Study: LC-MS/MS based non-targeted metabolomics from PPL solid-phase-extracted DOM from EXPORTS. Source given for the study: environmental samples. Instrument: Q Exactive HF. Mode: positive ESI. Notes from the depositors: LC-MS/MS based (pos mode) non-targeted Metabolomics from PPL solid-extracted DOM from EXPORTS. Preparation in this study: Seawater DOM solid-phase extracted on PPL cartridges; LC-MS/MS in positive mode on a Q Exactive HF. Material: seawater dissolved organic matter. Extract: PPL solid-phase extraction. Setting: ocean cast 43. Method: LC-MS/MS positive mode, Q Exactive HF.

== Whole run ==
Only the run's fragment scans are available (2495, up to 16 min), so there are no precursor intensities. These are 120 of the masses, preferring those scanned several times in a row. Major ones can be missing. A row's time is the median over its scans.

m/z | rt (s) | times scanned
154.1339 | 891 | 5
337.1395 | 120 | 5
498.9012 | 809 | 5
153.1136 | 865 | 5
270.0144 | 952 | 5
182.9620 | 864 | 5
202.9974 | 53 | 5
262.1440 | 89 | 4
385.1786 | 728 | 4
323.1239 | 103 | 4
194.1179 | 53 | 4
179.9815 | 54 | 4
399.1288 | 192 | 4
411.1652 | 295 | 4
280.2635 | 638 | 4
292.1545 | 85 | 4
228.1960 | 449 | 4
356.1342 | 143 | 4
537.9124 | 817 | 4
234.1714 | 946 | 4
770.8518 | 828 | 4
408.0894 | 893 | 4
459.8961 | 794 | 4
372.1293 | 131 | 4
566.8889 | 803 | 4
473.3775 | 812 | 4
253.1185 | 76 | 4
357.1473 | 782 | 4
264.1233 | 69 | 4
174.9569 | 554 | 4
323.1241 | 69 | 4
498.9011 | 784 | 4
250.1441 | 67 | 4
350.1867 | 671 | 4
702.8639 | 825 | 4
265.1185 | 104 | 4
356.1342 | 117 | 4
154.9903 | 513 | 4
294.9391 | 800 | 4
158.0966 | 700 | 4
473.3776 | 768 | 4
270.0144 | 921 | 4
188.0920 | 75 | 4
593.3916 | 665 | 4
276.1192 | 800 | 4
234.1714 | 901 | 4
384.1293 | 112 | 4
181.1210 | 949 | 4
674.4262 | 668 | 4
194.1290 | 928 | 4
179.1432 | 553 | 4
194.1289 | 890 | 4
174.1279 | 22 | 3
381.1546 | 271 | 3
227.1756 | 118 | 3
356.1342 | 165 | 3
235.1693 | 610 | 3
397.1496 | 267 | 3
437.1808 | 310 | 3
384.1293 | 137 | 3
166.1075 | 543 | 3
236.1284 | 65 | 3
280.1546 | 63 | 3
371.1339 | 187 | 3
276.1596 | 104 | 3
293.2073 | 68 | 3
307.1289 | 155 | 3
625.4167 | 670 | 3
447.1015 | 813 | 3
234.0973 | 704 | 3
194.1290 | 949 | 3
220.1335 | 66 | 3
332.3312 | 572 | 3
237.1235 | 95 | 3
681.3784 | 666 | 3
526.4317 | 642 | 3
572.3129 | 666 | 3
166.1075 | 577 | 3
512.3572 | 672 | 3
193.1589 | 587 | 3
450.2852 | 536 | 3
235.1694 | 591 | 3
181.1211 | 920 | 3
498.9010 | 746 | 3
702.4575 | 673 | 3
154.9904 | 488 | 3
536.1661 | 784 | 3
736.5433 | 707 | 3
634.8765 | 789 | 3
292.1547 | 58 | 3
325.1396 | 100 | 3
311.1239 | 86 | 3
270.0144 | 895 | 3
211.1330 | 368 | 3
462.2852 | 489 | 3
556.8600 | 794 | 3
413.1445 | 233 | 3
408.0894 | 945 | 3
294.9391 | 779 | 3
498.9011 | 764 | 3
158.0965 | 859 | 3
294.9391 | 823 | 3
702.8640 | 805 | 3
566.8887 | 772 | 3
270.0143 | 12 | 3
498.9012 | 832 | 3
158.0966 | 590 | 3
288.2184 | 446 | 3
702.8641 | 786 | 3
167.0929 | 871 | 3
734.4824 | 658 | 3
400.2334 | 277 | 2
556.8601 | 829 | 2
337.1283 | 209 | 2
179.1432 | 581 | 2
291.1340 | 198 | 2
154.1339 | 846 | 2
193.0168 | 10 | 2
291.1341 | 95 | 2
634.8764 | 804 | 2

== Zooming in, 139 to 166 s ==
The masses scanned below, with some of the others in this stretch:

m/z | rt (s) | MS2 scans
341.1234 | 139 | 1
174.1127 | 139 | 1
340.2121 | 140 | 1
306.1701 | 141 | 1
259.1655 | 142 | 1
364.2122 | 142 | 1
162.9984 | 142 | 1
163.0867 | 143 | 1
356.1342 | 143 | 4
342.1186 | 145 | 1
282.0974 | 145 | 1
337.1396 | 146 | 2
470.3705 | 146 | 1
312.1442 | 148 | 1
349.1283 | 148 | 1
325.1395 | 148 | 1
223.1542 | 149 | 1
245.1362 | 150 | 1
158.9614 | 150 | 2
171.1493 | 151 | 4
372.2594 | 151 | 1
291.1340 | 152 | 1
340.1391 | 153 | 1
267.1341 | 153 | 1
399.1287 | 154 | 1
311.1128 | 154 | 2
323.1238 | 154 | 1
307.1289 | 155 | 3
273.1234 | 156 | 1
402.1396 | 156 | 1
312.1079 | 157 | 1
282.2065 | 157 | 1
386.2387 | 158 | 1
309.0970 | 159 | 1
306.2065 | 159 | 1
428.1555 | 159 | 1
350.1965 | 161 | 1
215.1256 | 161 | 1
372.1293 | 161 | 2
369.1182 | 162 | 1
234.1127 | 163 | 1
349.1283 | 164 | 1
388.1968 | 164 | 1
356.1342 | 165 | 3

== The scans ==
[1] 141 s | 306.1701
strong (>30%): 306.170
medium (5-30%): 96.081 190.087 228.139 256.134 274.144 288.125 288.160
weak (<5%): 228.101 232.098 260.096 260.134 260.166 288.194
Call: C17H24NO4+; most likely C17H23NO4 as [M+H]+. No structure assigned.
Peaks:
- 306.170 C17H24NO4+ precursor
- 288.160 C17H22NO3+ (loss of H2O)
- 274.144 C16H20NO3+ (loss of CH4O)
- 260.166 C16H22NO2+ (loss of CH2O2)
- 256.134 C16H18NO2+
- 232.098 C13H14NO3+ (loss of C4H10O)
- 228.139 C15H18NO+ (loss of C2H6O3)
- 190.087 C11H12NO2+ (loss of C6H12O2)
- 96.081 C6H10N+

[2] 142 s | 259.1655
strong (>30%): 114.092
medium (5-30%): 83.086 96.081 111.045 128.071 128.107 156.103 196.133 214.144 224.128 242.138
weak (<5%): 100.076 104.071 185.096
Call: Composition C12H23N2O4+; not identified further.
Peaks:
- 224.128 C12H18NO3+ (loss of H2O + NH3)
- 214.144 C11H20NO3+ (loss of CH3NO)
- 196.133 C11H18NO2+ (loss of CH5NO2)
- 156.103 C8H14NO2+ (loss of C4H9NO2)
- 128.107 C7H14NO+ (loss of C5H9NO3)
- 128.071 C6H10NO2+ (loss of C6H13NO2)
- 114.092 C6H12NO+ (loss of C6H11NO3)
- 111.045 C6H7O2+ (loss of C6H16N2O2)
- 104.071 C4H10NO2+ (loss of C8H13NO2)
- 100.076 C5H10NO+ (loss of C7H13NO3)
- 96.081 C6H10N+ (loss of C6H13NO4)
- 83.086 C6H11+ (loss of C6H12N2O4)

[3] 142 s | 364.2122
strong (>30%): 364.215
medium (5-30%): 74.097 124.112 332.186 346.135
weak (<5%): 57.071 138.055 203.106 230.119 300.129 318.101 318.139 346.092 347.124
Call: Tentative composition C20H30NO5+.
Peaks:
- 364.215 C20H30NO5+ precursor
- 332.186 C19H26NO4+ (loss of CH4O)
- 230.119 C14H16NO2+ (loss of C6H14O3)
- 138.055 C7H8NO2+
- 124.112 C8H14N+
- 74.097 C4H12N+
- 57.071 C4H9+

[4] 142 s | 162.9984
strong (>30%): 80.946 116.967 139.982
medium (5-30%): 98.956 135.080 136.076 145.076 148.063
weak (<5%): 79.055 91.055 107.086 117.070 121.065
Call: Likely inorganic or metal-containing ion. This scan alone may not settle the call.

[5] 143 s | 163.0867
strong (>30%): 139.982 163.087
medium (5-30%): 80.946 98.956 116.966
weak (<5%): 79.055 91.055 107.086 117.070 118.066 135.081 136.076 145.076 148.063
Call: Tentative composition C9H11N2O+.

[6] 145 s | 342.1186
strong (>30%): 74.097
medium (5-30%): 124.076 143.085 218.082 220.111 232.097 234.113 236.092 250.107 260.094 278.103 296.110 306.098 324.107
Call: C15H20NO8+; most likely C15H19NO8 as [M+H]+. No structure assigned.
Peaks:
- 306.098 C15H16NO6+ (loss of 2 H2O)
- 278.103 C14H16NO5+ (loss of CH2O2 + H2O)
- 236.092 C12H14NO4+ (loss of C3H6O4)
- 234.113 C13H16NO3+ (loss of C2H4O5)
- 232.097 C13H14NO3+ (loss of C2H6O5)
- 218.082 C12H12NO3+ (loss of C3H8O5)
- 143.085 C11H11+ (loss of C4H9NO8)
- 124.076 C7H10NO+
- 74.097 C4H12N+

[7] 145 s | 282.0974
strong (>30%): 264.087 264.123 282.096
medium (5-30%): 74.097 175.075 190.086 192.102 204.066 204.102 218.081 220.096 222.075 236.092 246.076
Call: Precursor loses H2O to 264.087, 2 H2O to 246.076, CH2O2 to 236.092, CH2O2 + H2O to 218.081. Small ions: 74.097 C4H12N+.

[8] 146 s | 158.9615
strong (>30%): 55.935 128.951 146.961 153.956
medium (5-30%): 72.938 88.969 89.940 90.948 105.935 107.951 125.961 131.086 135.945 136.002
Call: Likely salt cluster ion.

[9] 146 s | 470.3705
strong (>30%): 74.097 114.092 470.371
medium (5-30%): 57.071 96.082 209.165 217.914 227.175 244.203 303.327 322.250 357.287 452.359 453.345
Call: C24H48N5O4+; most likely C24H47N5O4 as [M+H]+. No structure assigned.
Chance of each structure for C24H47N5O4 [M+H]+:
- NCCCCCC(=O)NCCCCCC(=O)NCCCCCC(=O)NCCCCCC(N)=O (in silico): 0.15
- none of these: 0.85
Peaks:
- 470.371 C24H48N5O4+ precursor
- 453.345 C24H45N4O4+ (loss of NH3)
- 357.287 C18H37N4O3+ (loss of C6H11NO)
- 322.250 C18H32N3O2+ (loss of C6H16N2O2)
- 244.203 C12H26N3O2+
- 227.175 C12H23N2O2+
- 209.165 C12H21N2O+
- 114.092 C6H12NO+
- 96.082 C6H10N+
- 74.097 C4H12N+
- 57.071 C4H9+

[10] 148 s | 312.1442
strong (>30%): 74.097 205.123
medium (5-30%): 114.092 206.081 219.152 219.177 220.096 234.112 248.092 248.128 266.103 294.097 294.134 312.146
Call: Composition C15H22NO6+; not identified further.
Chance of each structure for C15H21NO6 [M+H]+:
- Domoic acid, CC(=CC=CC(C)C(=O)O)C1CNC(C(=O)O)C1CC(=O)O: 0.09
- CC(C)CC(NC(Cc1ccc(O)c(O)c1)C(=O)O)C(=O)O: 0.06
- O=C(O)CC(C(=O)O)N(C(=O)C1CCCCC1)C(=O)C1CC1 (in silico): 0.03
- none of these: 0.82
Peaks:
- 312.146 C15H22NO6+ precursor
- 266.103 C13H16NO5+ (loss of C2H6O)
- 248.128 C14H18NO3+ (loss of CH2O2 + H2O)
- 248.092 C13H14NO4+
- 206.081 C11H12NO3+ (loss of C4H10O3)
- 205.123 C13H17O2+ (loss of C2H5NO4)
- 114.092 C6H12NO+ (loss of C9H10O5)
- 74.097 C4H12N+

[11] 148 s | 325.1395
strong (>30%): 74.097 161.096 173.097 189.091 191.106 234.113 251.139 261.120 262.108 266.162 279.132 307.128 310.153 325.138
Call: Precursor loses C2H2O3 to 251.139. Small ions: 161.096 C11H13O+, 74.097 C4H12N+.

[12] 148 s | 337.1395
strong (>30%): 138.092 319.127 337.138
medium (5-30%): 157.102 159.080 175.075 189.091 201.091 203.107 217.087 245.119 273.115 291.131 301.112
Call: Small ions: 157.102 C12H13+, 138.092 C8H12NO+.

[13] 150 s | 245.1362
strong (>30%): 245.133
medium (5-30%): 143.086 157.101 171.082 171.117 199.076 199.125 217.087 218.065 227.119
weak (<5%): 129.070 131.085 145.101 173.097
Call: Small ions: 171.117 C13H15+, 157.101 C12H13+, 143.086 C11H11+, 129.070 C10H9+.

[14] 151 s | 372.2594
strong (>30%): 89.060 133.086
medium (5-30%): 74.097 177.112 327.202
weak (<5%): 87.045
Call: Composition C16H38NO8+; not identified further. Class: Organooxygen compounds.
Peaks:
- 327.202 C14H31O8+ (loss of C2H7N)
- 177.112 C8H17O4+
- 133.086 C6H13O3+
- 89.060 C4H9O2+

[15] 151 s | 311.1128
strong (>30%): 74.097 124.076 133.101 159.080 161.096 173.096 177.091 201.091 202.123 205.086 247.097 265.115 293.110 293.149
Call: Tentative composition C15H19O7+.

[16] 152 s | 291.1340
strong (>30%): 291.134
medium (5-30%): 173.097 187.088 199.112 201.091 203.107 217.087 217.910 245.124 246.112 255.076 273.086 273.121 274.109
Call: Composition C15H19N2O4+; not identified further. This scan alone may not settle the call.
Peaks:
- 291.134 C15H19N2O4+ precursor
- 274.109 C15H16NO4+ (loss of NH3)
- 217.087 C13H13O3+ (loss of C2H6N2O)
- 203.107 C13H15O2+ (loss of C2H4N2O2)
- 201.091 C13H13O2+ (loss of C2H6N2O2)
- 199.112 C14H15O+ (loss of CH4N2O3)
- 187.088 C11H11N2O+ (loss of C4H8O3)
- 173.097 C12H13O+ (loss of C3H6N2O3)

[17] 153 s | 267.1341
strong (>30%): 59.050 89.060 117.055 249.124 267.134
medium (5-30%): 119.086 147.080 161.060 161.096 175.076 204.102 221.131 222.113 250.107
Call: Tentative composition C13H19N2O4+.
Peaks:
- 267.134 C13H19N2O4+ precursor
- 249.124 C13H17N2O3+ (loss of H2O)
- 222.113 C12H16NO3+ (loss of CH3NO)
- 204.102 C12H14NO2+ (loss of CH5NO2)
- 175.076 C11H11O2+ (loss of C2H8N2O2)
- 161.096 C11H13O+ (loss of C2H6N2O3)
- 161.060 C10H9O2+ (loss of C3H10N2O2)
- 119.086 C9H11+ (loss of C4H8N2O4)
- 117.055 C5H9O3+ (loss of C8H10N2O)
- 89.060 C4H9O2+ (loss of C9H10N2O2)
- 59.050 C3H7O+

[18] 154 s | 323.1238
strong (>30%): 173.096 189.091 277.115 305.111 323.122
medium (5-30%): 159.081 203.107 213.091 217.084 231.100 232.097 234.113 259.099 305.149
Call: Small ions: 159.081 C11H11O+.

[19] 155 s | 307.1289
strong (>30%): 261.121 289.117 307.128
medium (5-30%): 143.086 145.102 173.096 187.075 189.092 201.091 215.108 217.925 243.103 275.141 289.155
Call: Small ions: 173.096 C12H13O+, 145.102 C11H13+, 143.086 C11H11+.

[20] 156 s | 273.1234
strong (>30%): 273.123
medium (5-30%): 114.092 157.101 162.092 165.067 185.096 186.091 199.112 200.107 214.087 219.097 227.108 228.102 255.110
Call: Tentative composition C15H17N2O3+.
Peaks:
- 273.123 C15H17N2O3+ precursor
- 228.102 C14H14NO2+ (loss of CH3NO)
- 214.087 C13H12NO2+ (loss of C2H5NO)
- 200.107 C13H14NO+ (loss of C2H3NO2)
- 199.112 C14H15O+ (loss of CH2N2O2)
- 165.067 C8H9N2O2+ (loss of C7H8O)
- 162.092 C10H12NO+ (loss of C5H5NO2)
- 157.101 C12H13+ (loss of C3H4N2O3)
- 114.092 C6H12NO+ (loss of C9H5NO2)

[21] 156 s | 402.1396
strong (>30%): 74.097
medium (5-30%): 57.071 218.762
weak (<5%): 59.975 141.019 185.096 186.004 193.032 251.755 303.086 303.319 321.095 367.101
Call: Tentative composition C17H24NO10+. This ion alone may not settle the call.
Peaks:
- 185.096 C13H13O+
- 74.097 C4H12N+
- 57.071 C4H9+

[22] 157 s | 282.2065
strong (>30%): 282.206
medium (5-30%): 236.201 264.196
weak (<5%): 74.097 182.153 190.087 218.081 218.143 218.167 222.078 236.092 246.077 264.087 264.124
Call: Composition C16H28NO3+; not identified further.
Peaks:
- 282.206 C16H28NO3+ precursor
- 264.196 C16H26NO2+ (loss of H2O)
- 236.201 C15H26NO+ (loss of CH2O2)
- 74.097 C4H12N+

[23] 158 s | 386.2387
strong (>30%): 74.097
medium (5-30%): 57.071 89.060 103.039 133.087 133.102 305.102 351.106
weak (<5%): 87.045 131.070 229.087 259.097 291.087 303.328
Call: Tentative composition C16H36NO9+.
Peaks:
- 133.102 C10H13+
- 133.087 C6H13O3+
- 103.039 C4H7O3+
- 89.060 C4H9O2+
- 87.045 C4H7O2+
- 57.071 C4H9+

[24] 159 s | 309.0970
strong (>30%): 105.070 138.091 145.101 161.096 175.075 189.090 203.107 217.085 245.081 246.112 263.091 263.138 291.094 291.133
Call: C15H17O7+; most likely C15H16O7 as [M+H]+. No structure assigned.
Peaks:
- 263.091 C14H15O5+ (loss of CH2O2)
- 245.081 C14H13O4+ (loss of CH2O2 + H2O)
- 203.107 C13H15O2+ (loss of C2H2O5)
- 175.075 C11H11O2+ (loss of C4H6O5)
- 161.096 C11H13O+ (loss of C4H4O6)
- 145.101 C11H13+ (loss of C4H4O7)
- 105.070 C8H9+

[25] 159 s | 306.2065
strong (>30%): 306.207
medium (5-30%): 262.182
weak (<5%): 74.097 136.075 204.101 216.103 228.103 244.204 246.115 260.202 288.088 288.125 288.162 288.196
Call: Composition C18H28NO3+; not identified further.

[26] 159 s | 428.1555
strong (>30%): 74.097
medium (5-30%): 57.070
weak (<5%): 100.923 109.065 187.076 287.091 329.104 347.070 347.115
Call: Formula candidates: C19H26NO10+ 0.90. If C19H26NO10+: peaks explained: 329.104 C18H17O6+, 57.070 C4H9+.

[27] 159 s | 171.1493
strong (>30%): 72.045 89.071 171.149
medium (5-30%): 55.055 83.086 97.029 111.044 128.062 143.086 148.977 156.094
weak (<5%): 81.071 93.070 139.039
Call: Tentatively 3-Cyclohexyl-1,1-dimethylurea, CN(C)C(=O)NC1CCCCC1 (C9H18N2O, [M+H]+).
Chance of each structure for C9H18N2O [M+H]+:
- 3-Cyclohexyl-1,1-dimethylurea, CN(C)C(=O)NC1CCCCC1: 0.54
- none of these: 0.46
Peaks:
- 171.149 C9H19N2O+ precursor
- 89.071 C3H9N2O+ (loss of C6H10)
- 83.086 C6H11+ (loss of C3H8N2O)
- 72.045 C3H6NO+ (loss of C6H13N)
- 55.055 C4H7+ (loss of C5H12N2O)

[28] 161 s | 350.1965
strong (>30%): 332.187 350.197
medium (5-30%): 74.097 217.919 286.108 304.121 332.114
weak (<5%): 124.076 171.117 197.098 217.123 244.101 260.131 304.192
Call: Tentative composition C19H28NO5+.

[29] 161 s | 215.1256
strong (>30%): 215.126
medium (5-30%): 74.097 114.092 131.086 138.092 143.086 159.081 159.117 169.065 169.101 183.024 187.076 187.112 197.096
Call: Composition C9H20NaO4+; not identified further. This ion alone may not settle the call.

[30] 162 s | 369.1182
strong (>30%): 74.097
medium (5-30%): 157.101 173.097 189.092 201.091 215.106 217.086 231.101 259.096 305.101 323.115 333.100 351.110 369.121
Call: C17H21O9+; most likely C17H20O9 as [M+H]+. No structure assigned.
Peaks:
- 369.121 C17H21O9+ precursor
- 217.086 C13H13O3+ (loss of C4H8O6)
- 189.092 C12H13O2+ (loss of C5H8O7)
- 173.097 C12H13O+ (loss of C5H8O8)
- 157.101 C12H13+

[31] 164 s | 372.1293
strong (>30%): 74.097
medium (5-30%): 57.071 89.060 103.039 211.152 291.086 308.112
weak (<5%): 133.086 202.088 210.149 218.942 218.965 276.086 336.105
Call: Tentative composition C16H22NO9+.
Peaks:
- 291.086 C15H15O6+
- 210.149 C12H20NO2+ (loss of C4H2O7)
- 202.088 C12H12NO2+ (loss of C4H10O7)
- 133.086 C6H13O3+
- 103.039 C4H7O3+
- 89.060 C4H9O2+
- 74.097 C4H12N+
- 57.071 C4H9+

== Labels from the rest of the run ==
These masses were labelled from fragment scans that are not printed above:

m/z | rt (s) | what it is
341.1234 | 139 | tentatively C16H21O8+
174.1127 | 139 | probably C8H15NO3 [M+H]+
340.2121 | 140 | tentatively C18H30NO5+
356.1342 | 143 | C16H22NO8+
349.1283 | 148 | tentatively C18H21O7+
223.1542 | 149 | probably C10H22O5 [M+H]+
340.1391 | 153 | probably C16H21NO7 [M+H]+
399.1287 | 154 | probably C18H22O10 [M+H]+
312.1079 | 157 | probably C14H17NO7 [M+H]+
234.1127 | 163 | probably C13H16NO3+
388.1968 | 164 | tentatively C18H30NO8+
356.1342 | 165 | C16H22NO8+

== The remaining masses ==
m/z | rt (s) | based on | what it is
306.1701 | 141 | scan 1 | probably C17H23NO4 [M+H]+
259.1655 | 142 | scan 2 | C12H23N2O4+
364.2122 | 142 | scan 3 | tentatively C20H30NO5+
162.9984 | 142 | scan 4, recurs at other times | probably an inorganic or metal-containing ion (perhaps background, or a peak's tail)
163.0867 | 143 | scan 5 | tentatively C9H11N2O+
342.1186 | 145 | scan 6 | probably C15H19NO8 [M+H]+
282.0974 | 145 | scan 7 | unknown
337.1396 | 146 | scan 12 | unknown
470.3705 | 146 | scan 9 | probably C24H47N5O4 [M+H]+
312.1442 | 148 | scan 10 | C15H22NO6+
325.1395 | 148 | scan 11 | unknown
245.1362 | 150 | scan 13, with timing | probably [M+Na]+ of the molecule that gives 223.1542 (C10H22O5)
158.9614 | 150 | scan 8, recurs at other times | probably a salt cluster ion (perhaps background, or a peak's tail)
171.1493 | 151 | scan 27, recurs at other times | tentatively 3-Cyclohexyl-1,1-dimethylurea, C9H18N2O [M+H]+ (perhaps background, or a peak's tail)
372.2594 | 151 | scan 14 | C16H38NO8+, in a PEG-type series, so probably a contaminant
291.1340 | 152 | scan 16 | probably C15H19N2O4+
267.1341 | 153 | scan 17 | tentatively C13H19N2O4+
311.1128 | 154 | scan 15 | tentatively C15H19O7+
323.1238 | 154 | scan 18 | unknown
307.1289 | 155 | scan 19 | unknown
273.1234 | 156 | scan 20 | tentatively C15H17N2O3+
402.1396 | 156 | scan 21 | tentatively C17H24NO10+
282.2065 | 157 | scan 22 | C16H28NO3+
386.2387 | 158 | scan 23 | tentatively C16H36NO9+
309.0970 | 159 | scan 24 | probably C15H16O7 [M+H]+
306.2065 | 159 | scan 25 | probably C18H28NO3+
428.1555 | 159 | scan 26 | unknown
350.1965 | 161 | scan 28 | tentatively C19H28NO5+
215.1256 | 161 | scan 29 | probably C9H20NaO4+
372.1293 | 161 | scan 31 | tentatively C16H22NO9+
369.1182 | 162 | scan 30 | probably C17H20O9 [M+H]+
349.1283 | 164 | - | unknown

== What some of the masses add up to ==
- At 149 s, 2 masses probably come from one molecule, C10H22O5: 223.1542 [M+H]+ and 245.1362 [M+Na]+.